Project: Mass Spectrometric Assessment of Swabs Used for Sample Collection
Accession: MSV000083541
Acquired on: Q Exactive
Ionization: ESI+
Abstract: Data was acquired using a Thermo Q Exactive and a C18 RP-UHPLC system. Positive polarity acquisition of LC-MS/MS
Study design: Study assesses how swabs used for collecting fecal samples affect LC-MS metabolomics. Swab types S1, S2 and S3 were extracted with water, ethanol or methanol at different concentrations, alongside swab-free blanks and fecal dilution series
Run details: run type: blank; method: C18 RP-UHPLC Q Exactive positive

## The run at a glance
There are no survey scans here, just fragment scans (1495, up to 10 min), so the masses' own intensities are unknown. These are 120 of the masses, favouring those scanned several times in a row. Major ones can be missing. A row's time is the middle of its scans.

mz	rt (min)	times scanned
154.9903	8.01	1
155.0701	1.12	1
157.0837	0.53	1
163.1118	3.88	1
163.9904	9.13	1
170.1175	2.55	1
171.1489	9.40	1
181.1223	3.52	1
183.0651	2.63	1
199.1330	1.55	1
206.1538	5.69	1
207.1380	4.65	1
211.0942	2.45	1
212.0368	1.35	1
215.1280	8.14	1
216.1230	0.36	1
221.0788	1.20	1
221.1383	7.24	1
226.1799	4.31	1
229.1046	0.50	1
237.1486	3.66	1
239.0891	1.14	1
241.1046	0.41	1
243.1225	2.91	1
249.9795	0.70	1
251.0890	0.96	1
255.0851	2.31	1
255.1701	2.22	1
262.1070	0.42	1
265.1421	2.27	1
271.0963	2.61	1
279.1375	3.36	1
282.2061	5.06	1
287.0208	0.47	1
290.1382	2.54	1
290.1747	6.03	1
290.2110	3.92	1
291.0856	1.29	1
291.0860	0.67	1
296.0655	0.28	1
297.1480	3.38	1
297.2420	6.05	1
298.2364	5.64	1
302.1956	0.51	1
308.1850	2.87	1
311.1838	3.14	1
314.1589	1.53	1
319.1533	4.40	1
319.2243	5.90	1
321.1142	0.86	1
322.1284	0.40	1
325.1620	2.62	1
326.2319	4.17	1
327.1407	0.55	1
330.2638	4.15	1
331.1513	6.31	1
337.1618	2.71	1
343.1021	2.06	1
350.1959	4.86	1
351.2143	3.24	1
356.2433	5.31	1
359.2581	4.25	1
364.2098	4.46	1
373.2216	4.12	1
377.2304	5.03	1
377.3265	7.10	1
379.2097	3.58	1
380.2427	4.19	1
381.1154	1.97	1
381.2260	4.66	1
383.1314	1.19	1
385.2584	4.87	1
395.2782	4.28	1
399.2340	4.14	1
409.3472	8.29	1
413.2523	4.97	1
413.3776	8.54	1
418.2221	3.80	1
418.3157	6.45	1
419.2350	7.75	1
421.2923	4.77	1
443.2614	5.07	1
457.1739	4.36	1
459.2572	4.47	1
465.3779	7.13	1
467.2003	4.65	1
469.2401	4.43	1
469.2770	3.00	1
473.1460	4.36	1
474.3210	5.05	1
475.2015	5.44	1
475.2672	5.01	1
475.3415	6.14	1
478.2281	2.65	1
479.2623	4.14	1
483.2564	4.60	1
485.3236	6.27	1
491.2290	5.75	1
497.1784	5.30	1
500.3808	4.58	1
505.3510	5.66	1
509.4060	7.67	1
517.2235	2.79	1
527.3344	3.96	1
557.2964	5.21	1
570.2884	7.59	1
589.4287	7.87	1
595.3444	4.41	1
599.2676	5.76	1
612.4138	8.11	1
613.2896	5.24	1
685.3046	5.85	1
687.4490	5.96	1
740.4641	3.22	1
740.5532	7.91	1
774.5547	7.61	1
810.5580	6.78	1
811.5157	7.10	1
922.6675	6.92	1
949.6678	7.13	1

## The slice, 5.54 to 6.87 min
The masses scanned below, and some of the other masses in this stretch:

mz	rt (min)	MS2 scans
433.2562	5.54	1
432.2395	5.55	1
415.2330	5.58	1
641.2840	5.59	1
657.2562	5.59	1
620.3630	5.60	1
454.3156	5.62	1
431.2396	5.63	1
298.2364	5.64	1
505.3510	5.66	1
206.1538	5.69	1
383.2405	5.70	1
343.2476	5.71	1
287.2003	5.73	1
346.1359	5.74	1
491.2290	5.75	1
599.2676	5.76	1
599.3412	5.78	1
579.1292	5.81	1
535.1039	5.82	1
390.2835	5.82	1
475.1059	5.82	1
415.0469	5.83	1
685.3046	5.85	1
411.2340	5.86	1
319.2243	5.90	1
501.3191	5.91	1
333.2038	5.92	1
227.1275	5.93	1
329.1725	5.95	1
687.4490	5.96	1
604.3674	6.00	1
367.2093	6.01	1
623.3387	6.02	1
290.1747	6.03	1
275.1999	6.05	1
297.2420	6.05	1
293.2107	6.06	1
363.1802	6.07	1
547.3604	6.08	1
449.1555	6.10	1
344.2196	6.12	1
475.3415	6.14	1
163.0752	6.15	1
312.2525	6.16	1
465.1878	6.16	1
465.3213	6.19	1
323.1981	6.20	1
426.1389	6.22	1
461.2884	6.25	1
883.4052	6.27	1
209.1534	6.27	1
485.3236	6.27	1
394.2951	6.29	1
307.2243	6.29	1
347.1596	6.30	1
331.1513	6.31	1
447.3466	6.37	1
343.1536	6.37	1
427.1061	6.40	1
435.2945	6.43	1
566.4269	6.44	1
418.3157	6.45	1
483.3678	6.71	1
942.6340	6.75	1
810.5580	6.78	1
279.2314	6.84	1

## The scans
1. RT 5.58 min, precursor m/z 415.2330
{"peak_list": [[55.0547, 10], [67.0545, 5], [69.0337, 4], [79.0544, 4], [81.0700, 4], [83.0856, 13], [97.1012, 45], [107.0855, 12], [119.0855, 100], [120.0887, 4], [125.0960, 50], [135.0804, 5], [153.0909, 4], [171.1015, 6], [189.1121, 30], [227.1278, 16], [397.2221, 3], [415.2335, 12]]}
The ion is C21H35O8+. Estimated probability 0.94.
Peak formulas, by exact mass:
- 55.0547 C4H7+
- 67.0545 C5H7+
- 83.0856 C6H11+
- 97.1012 C7H13+
- 107.0855 C8H11+
- 119.0855 C9H11+
- 135.0804 C9H11O+
- 171.1015 C9H15O3+
- 189.1121 C9H17O4+
- 227.1278 C12H19O4+
- 415.2335 precursor

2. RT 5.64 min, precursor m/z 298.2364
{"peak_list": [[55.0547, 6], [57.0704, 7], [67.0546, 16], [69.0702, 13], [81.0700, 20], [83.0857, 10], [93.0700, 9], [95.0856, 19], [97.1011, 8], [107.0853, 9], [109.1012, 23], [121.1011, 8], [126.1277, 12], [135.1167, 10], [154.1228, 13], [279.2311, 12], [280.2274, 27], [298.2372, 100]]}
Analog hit: FA 18:2;O | [M+H]+ | delta +0.9952 | +N -CH. Likely C17H31NO3, observed as [M+H]+. The link is tentative.
Peak formulas, by exact mass:
- 55.0547 C4H7+
- 57.0704 C4H9+
- 67.0546 C5H7+
- 69.0702 C5H9+
- 81.0700 C6H9+
- 83.0857 C6H11+
- 93.0700 C7H9+
- 95.0856 C7H11+
- 97.1011 C7H13+
- 107.0853 C8H11+
- 109.1012 C8H13+
- 121.1011 C9H13+
- 135.1167 C10H15+
- 154.1228 C9H16NO+
- 280.2274 C17H30NO2+ (loss of H2O)
- 298.2372 precursor

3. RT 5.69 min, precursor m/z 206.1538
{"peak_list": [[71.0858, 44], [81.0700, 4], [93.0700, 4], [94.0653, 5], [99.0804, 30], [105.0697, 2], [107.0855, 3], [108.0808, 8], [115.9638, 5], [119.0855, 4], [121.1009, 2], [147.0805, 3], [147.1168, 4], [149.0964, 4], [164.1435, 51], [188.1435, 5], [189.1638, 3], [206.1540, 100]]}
The ion is C13H20NO+. Estimated probability 0.96.
Peak formulas, by exact mass:
- 71.0858 C5H11+
- 81.0700 C6H9+
- 93.0700 C7H9+
- 94.0653 C6H8N+
- 99.0804 C6H11O+
- 105.0697 C8H9+
- 107.0855 C8H11+ (loss of C5H9NO)
- 108.0808 C7H10N+ (loss of C6H10O)
- 119.0855 C9H11+ (loss of C4H9NO)
- 121.1009 C9H13+ (loss of C4H7NO)
- 147.0805 C10H11O+ (loss of C3H9N)
- 147.1168 C11H15+ (loss of C2H5NO)
- 149.0964 C10H13O+ (loss of C3H7N)
- 164.1435 C11H18N+ (loss of C2H2O)
- 188.1435 C13H18N+ (loss of H2O)
- 206.1540 precursor

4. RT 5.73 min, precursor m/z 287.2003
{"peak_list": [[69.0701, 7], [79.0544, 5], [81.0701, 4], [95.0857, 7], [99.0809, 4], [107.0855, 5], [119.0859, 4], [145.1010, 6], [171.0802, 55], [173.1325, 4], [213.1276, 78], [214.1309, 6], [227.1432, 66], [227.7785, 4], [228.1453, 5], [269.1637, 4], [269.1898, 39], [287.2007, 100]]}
The ion is C19H27O2+. Estimated probability 1.00. Likely class: Prenol lipids.
Peak formulas, by exact mass:
- 69.0701 C5H9+
- 79.0544 C6H7+
- 81.0701 C6H9+
- 95.0857 C7H11+
- 99.0809 C6H11O+
- 107.0855 C8H11+
- 119.0859 C9H11+
- 145.1010 C11H13+
- 171.0802 C12H11O+
- 173.1325 C13H17+
- 213.1276 C15H17O+ (loss of C4H10O)
- 227.1432 C16H19O+ (loss of C3H8O)
- 269.1898 C19H25O+ (loss of H2O)
- 287.2007 precursor

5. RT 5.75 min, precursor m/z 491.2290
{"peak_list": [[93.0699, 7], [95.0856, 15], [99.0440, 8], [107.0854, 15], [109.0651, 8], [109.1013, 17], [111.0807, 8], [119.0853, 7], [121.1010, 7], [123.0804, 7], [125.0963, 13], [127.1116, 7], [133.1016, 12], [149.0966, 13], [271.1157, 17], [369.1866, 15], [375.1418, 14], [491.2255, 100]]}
Small ions: 149.0966 C10H13O+, 133.1016 C10H13+, 127.1116 C8H15O+, 121.1010 C9H13+, 119.0853 C9H11+, 111.0807 C7H11O+, 109.1013 C8H13+, 109.0651 C7H9O+, 107.0854 C8H11+, 99.0440 C5H7O2+, 95.0856 C7H11+, 93.0699 C7H9+. No formula scored well. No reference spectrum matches.

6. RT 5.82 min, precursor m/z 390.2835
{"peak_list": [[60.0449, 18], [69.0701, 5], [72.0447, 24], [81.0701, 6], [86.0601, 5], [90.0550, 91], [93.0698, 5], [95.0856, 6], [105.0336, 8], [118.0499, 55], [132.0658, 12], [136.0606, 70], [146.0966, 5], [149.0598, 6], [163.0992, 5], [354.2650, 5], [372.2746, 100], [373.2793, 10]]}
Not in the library, but it fragments like 3-hydroxyhexadecanoyl threonine (CCCCCCCCCCCCCC(O)CC(=O)NC(C(=O)O)C(C)O) offset by +15.9949 = +O. So [M+H]+ of C20H39NO6. Reads as an extra oxygen (hydroxylated or oxidized form). The formula is firmer than the structure.
Peak formulas, by exact mass:
- 69.0701 C5H9+
- 72.0447 C3H6NO+
- 81.0701 C6H9+
- 90.0550 C3H8NO2+
- 93.0698 C7H9+
- 95.0856 C7H11+
- 118.0499 C4H8NO3+
- 136.0606 C4H10NO4+
- 354.2650 C20H36NO4+ (loss of 2 H2O)
- 372.2746 C20H38NO5+ (loss of H2O)

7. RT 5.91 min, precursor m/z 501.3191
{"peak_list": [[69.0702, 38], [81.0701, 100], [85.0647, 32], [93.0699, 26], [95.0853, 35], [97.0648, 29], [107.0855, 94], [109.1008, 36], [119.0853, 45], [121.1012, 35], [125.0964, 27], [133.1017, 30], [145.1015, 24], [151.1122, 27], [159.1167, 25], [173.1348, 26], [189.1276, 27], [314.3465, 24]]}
Small ions: 159.1167 C12H15+, 151.1122 C10H15O+, 145.1015 C11H13+, 133.1017 C10H13+, 121.1012 C9H13+, 119.0853 C9H11+, 109.1008 C8H13+, 107.0855 C8H11+, 97.0648 C6H9O+, 95.0853 C7H11+, 93.0699 C7H9+, 85.0647 C5H9O+, 81.0701 C6H9+, 69.0702 C5H9+. Formula candidates: C30H45O6+, score 0.14. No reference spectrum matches. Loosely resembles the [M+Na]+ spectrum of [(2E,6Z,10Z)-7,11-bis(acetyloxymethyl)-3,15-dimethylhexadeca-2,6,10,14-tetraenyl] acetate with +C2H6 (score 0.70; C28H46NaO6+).

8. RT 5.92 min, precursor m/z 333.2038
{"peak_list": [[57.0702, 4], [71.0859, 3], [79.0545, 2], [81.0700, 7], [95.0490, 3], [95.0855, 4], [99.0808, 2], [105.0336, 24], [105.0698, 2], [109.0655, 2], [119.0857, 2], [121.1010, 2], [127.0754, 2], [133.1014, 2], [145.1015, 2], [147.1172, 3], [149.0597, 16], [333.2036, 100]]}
The ion is C18H30NaO4+. This ion alone may not settle the call. Estimated probability 0.93.
Peak formulas, by exact mass:
- 57.0702 C4H9+
- 71.0859 C5H11+
- 79.0545 C6H7+
- 81.0700 C6H9+
- 95.0490 C6H7O+
- 95.0855 C7H11+
- 99.0808 C6H11O+
- 105.0336 C7H5O+
- 105.0698 C8H9+
- 109.0655 C7H9O+
- 119.0857 C9H11+
- 121.1010 C9H13+
- 127.0754 C7H11O2+
- 133.1014 C10H13+
- 145.1015 C11H13+
- 147.1172 C11H15+
- 149.0597 C9H9O2+
- 333.2036 precursor

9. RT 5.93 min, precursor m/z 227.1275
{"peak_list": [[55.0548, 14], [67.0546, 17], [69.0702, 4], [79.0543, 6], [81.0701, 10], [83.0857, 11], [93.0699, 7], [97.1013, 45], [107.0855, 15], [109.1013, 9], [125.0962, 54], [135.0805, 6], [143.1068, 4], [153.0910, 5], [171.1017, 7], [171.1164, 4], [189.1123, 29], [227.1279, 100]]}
The ion is C12H19O4+. Possibly formed in the source. Estimated probability 1.00.
Peak formulas, by exact mass:
- 55.0548 C4H7+
- 67.0546 C5H7+
- 69.0702 C5H9+
- 79.0543 C6H7+
- 81.0701 C6H9+
- 83.0857 C6H11+
- 93.0699 C7H9+
- 97.1013 C7H13+
- 107.0855 C8H11+
- 109.1013 C8H13+
- 135.0805 C9H11O+ (loss of C3H8O3)
- 143.1068 C8H15O2+ (loss of C4H4O2)
- 153.0910 C9H13O2+ (loss of C3H6O2)
- 171.1017 C9H15O3+ (loss of C3H4O)
- 189.1123 C9H17O4+ (loss of C3H2)
- 227.1279 precursor

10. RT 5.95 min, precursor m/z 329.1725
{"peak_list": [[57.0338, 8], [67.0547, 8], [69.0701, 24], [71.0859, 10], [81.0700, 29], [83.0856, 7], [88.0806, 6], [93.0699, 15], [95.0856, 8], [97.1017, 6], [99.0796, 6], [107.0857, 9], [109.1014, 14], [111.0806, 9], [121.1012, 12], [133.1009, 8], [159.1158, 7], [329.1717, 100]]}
The ion is C18H26NaO4+. This ion alone may not settle the call. Estimated probability 0.95.
Peak formulas, by exact mass:
- 57.0338 C3H5O+
- 67.0547 C5H7+
- 69.0701 C5H9+
- 71.0859 C5H11+
- 81.0700 C6H9+
- 83.0856 C6H11+
- 93.0699 C7H9+
- 95.0856 C7H11+
- 97.1017 C7H13+
- 99.0796 C6H11O+
- 107.0857 C8H11+
- 109.1014 C8H13+
- 111.0806 C7H11O+
- 121.1012 C9H13+
- 133.1009 C10H13+
- 329.1717 precursor

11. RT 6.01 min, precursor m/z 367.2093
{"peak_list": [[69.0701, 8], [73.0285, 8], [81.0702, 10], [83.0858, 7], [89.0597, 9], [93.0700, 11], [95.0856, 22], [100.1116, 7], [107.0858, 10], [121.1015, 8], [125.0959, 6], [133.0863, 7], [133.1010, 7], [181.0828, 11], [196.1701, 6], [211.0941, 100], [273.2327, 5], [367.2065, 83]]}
Small ions: 133.1010 C10H13+, 133.0863 C6H13O3+, 121.1015 C9H13+, 107.0858 C8H11+, 100.1116 C6H14N+, 95.0856 C7H11+, 93.0700 C7H9+, 89.0597 C4H9O2+, 83.0858 C6H11+, 81.0702 C6H9+, 73.0285 C3H5O2+, 69.0701 C5H9+. Formula candidates: C18H32NaO6+, score 0.09. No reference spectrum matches.

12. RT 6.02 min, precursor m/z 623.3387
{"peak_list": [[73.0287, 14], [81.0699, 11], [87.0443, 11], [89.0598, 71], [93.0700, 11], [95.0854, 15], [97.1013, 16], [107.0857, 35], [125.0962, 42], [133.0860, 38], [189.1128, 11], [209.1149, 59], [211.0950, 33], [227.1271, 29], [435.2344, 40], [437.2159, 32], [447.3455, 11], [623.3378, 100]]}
Best ion formula, uncertain: C31H52NaO11+.
Peak formulas, by exact mass:
- 73.0287 C3H5O2+
- 81.0699 C6H9+
- 87.0443 C4H7O2+
- 89.0598 C4H9O2+
- 93.0700 C7H9+
- 95.0854 C7H11+
- 97.1013 C7H13+
- 107.0857 C8H11+
- 133.0860 C6H13O3+
- 189.1128 C9H17O4+
- 209.1149 C10H18NaO3+
- 211.0950 C9H16NaO4+
- 227.1271 C12H19O4+
- 435.2344 C22H36NaO7+
- 623.3378 precursor

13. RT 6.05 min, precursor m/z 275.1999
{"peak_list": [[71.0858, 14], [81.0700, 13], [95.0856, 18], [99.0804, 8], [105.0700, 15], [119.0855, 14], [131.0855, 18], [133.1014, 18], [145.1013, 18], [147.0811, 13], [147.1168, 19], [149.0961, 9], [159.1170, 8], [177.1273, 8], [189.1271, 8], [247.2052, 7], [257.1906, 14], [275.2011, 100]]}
The ion is C18H27O2+. Estimated probability 1.00. Likely class: Fatty Acyls.
Peak formulas, by exact mass:
- 71.0858 C5H11+
- 81.0700 C6H9+
- 95.0856 C7H11+
- 99.0804 C6H11O+
- 105.0700 C8H9+
- 119.0855 C9H11+
- 131.0855 C10H11+
- 133.1014 C10H13+
- 145.1013 C11H13+
- 147.0811 C10H11O+
- 147.1168 C11H15+
- 149.0961 C10H13O+
- 159.1170 C12H15+
- 177.1273 C12H17O+ (loss of C6H10O)
- 189.1271 C13H17O+ (loss of C5H10O)
- 247.2052 C17H27O+ (loss of CO)
- 257.1906 C18H25O+ (loss of H2O)
- 275.2011 precursor

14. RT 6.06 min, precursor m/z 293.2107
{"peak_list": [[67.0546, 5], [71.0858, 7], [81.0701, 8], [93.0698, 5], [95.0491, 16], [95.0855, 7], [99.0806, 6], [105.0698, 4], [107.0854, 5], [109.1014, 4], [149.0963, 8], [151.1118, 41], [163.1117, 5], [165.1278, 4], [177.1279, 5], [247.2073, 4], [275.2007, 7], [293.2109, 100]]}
The ion is C18H29O3+. Estimated probability 1.00.
Peak formulas, by exact mass:
- 67.0546 C5H7+
- 71.0858 C5H11+
- 81.0701 C6H9+
- 93.0698 C7H9+
- 95.0491 C6H7O+
- 95.0855 C7H11+
- 99.0806 C6H11O+
- 105.0698 C8H9+
- 107.0854 C8H11+
- 109.1014 C8H13+
- 149.0963 C10H13O+
- 151.1118 C10H15O+
- 163.1117 C11H15O+
- 165.1278 C11H17O+
- 177.1279 C12H17O+
- 275.2007 C18H27O2+ (loss of H2O)
- 293.2109 precursor

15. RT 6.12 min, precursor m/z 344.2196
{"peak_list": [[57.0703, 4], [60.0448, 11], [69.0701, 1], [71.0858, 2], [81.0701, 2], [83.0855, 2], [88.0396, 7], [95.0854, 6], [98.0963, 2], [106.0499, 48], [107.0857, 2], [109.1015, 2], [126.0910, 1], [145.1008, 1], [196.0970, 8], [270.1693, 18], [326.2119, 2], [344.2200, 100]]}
Small ions: 106.0499 C3H8NO3+, 95.0854 C7H11+, 88.0396 C3H6NO2+, 60.0448 C2H6NO+, 57.0703 C4H9+. No formula scored well. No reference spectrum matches.

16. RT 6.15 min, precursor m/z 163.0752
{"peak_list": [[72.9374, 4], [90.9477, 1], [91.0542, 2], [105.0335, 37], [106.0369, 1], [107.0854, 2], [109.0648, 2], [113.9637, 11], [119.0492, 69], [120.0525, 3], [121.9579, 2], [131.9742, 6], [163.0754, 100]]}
The ion is C10H11O2+. Estimated probability 1.00.
Peak formulas, by exact mass:
- 105.0335 C7H5O+ (loss of C3H6O)
- 119.0492 C8H7O+ (loss of C2H4O)
- 163.0754 precursor

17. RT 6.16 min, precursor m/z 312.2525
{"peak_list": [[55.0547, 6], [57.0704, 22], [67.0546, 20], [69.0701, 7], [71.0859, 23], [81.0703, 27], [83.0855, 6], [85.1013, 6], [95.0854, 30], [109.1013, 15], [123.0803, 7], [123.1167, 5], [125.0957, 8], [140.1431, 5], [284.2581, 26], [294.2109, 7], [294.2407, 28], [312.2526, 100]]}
The ion is C18H34NO3+. Estimated probability 1.00.
Peak formulas, by exact mass:
- 55.0547 C4H7+
- 57.0704 C4H9+
- 67.0546 C5H7+
- 69.0701 C5H9+
- 71.0859 C5H11+
- 81.0703 C6H9+
- 83.0855 C6H11+
- 85.1013 C6H13+
- 95.0854 C7H11+
- 109.1013 C8H13+
- 123.1167 C9H15+
- 140.1431 C9H18N+
- 284.2581 C17H34NO2+ (loss of CO)
- 312.2526 precursor

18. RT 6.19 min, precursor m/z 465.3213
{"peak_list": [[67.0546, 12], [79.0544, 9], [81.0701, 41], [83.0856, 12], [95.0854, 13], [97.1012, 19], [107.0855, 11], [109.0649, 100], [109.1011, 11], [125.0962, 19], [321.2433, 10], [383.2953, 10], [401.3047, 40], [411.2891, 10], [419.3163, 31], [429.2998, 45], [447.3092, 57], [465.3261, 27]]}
The ion is C27H45O6+. Estimated probability 0.96.
Peak formulas, by exact mass:
- 67.0546 C5H7+
- 79.0544 C6H7+
- 81.0701 C6H9+
- 83.0856 C6H11+
- 95.0854 C7H11+
- 97.1012 C7H13+
- 107.0855 C8H11+
- 109.0649 C7H9O+
- 109.1011 C8H13+
- 321.2433 C20H33O3+
- 383.2953 C26H39O2+
- 401.3047 C26H41O3+ (loss of CH2O2 + H2O)
- 411.2891 C27H39O3+ (loss of 3 H2O)
- 419.3163 C26H43O4+ (loss of CH2O2)
- 429.2998 C27H41O4+ (loss of 2 H2O)
- 447.3092 C27H43O5+ (loss of H2O)
- 465.3261 precursor

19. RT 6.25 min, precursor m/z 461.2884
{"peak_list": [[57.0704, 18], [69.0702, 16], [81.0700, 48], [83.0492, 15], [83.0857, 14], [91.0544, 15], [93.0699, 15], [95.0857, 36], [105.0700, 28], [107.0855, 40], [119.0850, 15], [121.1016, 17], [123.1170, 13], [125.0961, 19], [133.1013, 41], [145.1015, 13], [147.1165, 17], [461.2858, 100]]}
Formula only (level 4): C25H42O6, [M+Na]+.
Peak formulas, by exact mass:
- 57.0704 C4H9+
- 69.0702 C5H9+
- 81.0700 C6H9+
- 83.0492 C5H7O+
- 83.0857 C6H11+
- 91.0544 C7H7+
- 93.0699 C7H9+
- 95.0857 C7H11+
- 105.0700 C8H9+
- 107.0855 C8H11+
- 119.0850 C9H11+
- 121.1016 C9H13+
- 123.1170 C9H15+
- 133.1013 C10H13+
- 145.1015 C11H13+
- 147.1165 C11H15+
- 461.2858 precursor

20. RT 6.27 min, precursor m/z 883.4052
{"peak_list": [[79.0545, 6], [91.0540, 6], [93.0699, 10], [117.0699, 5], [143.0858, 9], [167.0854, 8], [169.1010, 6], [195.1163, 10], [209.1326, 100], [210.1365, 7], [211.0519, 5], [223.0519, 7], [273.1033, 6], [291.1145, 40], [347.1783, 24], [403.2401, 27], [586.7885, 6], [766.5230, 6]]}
Small ions: 169.1010 C13H13+, 143.0858 C11H11+, 117.0699 C9H9+, 93.0699 C7H9+, 91.0540 C7H7+, 79.0545 C6H7+. No formula scored well. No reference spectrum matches.

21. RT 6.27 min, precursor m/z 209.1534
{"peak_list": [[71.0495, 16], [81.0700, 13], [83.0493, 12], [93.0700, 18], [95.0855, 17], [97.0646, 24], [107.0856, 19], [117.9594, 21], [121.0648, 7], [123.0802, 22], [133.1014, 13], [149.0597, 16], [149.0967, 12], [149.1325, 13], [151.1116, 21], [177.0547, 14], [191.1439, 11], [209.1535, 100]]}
The ion is C13H21O2+. Estimated probability 1.00.
Peak formulas, by exact mass:
- 71.0495 C4H7O+
- 81.0700 C6H9+
- 83.0493 C5H7O+
- 93.0700 C7H9+
- 95.0855 C7H11+
- 97.0646 C6H9O+
- 107.0856 C8H11+
- 121.0648 C8H9O+ (loss of C5H12O)
- 133.1014 C10H13+ (loss of C3H8O2)
- 149.0967 C10H13O+ (loss of C3H8O)
- 149.1325 C11H17+ (loss of C2H4O2)
- 151.1116 C10H15O+ (loss of C3H6O)
- 191.1439 C13H19O+ (loss of H2O)
- 209.1535 precursor

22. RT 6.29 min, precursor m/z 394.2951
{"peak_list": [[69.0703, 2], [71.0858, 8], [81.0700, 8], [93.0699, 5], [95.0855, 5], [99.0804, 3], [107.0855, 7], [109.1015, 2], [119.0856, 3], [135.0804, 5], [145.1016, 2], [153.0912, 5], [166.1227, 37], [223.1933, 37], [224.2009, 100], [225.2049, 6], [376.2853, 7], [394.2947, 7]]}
Best ion formula, uncertain: C23H40NO4+. Estimated probability 0.88.
Peak formulas, by exact mass:
- 71.0858 C5H11+
- 81.0700 C6H9+
- 93.0699 C7H9+
- 95.0855 C7H11+
- 107.0855 C8H11+
- 135.0804 C9H11O+
- 153.0912 C9H13O2+
- 166.1227 C10H16NO+
- 224.2009 C14H26NO+
- 376.2853 C23H38NO3+ (loss of H2O)
- 394.2947 precursor

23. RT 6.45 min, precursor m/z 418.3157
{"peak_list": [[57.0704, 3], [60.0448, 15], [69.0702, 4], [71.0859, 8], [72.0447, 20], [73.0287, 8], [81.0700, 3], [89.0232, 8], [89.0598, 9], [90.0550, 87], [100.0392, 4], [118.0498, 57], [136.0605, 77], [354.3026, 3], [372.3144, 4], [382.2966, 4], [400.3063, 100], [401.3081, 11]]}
C22H44NO6+; most likely C22H43NO6 as [M+H]+. No structure assigned. Estimated probability 0.98.
Peak formulas, by exact mass:
- 60.0448 C2H6NO+
- 71.0859 C5H11+
- 72.0447 C3H6NO+
- 73.0287 C3H5O2+
- 89.0232 C3H5O3+
- 90.0550 C3H8NO2+
- 118.0498 C4H8NO3+
- 136.0605 C4H10NO4+
- 400.3063 C22H42NO5+ (loss of H2O)

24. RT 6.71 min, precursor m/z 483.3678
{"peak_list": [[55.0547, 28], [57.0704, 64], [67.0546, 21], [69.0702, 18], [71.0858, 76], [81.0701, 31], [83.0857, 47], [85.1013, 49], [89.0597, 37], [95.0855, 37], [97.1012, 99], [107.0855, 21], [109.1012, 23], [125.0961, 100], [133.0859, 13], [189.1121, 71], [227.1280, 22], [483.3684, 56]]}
Ion C28H51O6+; neutral C28H50O6, RDBE 4; structure open.
Peak formulas, by exact mass:
- 55.0547 C4H7+
- 57.0704 C4H9+
- 67.0546 C5H7+
- 69.0702 C5H9+
- 71.0858 C5H11+
- 81.0701 C6H9+
- 83.0857 C6H11+
- 85.1013 C6H13+
- 95.0855 C7H11+
- 97.1012 C7H13+
- 107.0855 C8H11+
- 109.1012 C8H13+
- 189.1121 C9H17O4+
- 227.1280 C12H19O4+
- 483.3684 precursor

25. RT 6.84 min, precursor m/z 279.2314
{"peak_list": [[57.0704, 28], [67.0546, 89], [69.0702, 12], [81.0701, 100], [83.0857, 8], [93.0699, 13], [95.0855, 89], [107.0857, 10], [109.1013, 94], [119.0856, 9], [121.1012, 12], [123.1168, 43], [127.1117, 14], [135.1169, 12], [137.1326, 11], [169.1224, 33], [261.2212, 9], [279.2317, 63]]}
The ion is C18H31O2+. Estimated probability 1.00. Likely class: Fatty Acyls.
Peak formulas, by exact mass:
- 57.0704 C4H9+
- 67.0546 C5H7+
- 69.0702 C5H9+
- 81.0701 C6H9+
- 83.0857 C6H11+
- 93.0699 C7H9+
- 95.0855 C7H11+
- 107.0857 C8H11+
- 109.1013 C8H13+
- 119.0856 C9H11+
- 121.1012 C9H13+
- 123.1168 C9H15+
- 127.1117 C8H15O+
- 135.1169 C10H15+
- 137.1326 C10H17+
- 169.1224 C10H17O2+
- 261.2212 C18H29O+ (loss of H2O)
- 279.2317 precursor

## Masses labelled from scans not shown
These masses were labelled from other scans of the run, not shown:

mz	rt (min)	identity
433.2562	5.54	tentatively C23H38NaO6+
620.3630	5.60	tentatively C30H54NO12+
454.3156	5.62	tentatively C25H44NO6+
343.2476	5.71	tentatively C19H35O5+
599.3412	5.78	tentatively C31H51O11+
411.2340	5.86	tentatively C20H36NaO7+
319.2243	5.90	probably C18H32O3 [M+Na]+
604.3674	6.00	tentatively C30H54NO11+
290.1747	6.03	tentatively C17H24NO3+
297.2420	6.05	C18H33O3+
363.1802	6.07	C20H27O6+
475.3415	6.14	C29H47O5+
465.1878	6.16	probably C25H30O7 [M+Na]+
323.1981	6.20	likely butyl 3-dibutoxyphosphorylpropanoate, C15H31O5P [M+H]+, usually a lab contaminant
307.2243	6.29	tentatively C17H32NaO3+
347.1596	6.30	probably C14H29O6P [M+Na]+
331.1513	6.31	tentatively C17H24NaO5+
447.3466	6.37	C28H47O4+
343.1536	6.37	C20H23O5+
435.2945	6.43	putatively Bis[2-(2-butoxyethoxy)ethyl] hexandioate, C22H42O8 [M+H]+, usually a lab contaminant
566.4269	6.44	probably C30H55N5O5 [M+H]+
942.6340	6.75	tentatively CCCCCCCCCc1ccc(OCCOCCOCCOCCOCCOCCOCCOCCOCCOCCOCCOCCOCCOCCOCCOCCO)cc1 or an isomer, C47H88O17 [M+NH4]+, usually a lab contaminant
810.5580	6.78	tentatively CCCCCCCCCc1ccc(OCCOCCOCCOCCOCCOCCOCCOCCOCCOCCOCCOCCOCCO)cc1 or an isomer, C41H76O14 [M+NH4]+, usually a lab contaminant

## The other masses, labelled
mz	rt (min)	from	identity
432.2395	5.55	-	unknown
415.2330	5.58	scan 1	C21H35O8+
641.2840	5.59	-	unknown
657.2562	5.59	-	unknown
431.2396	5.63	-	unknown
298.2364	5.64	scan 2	probably C17H31NO3 [M+H]+
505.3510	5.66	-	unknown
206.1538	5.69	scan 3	C13H20NO+
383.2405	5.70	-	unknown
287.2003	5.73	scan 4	C19H27O2+
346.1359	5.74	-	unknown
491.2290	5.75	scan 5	unknown
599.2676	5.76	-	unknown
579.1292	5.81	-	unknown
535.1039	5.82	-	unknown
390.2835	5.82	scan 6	probably C20H39NO6 [M+H]+
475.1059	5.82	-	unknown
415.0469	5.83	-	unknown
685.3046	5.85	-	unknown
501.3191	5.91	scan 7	unknown
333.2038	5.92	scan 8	probably C18H30NaO4+
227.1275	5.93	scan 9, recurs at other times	C12H19O4+ (perhaps background, or a peak's tail)
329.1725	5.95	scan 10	probably C18H26NaO4+
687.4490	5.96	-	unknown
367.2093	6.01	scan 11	unknown
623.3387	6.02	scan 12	tentatively C31H52NaO11+
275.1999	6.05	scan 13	C18H27O2+
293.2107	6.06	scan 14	C18H29O3+
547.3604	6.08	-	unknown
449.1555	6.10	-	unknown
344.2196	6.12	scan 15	unknown
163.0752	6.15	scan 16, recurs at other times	C10H11O2+ (perhaps background, or a peak's tail)
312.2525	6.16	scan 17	C18H34NO3+
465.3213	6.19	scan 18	C27H45O6+
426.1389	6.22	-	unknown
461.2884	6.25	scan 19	probably C25H42O6 [M+Na]+
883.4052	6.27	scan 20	unknown
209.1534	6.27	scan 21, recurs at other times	C13H21O2+ (perhaps background, or a peak's tail)
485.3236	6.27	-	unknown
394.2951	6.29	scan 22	tentatively C23H40NO4+
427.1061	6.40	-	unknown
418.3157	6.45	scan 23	probably C22H43NO6 [M+H]+
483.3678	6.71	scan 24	C28H51O6+
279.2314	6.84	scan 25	C18H31O2+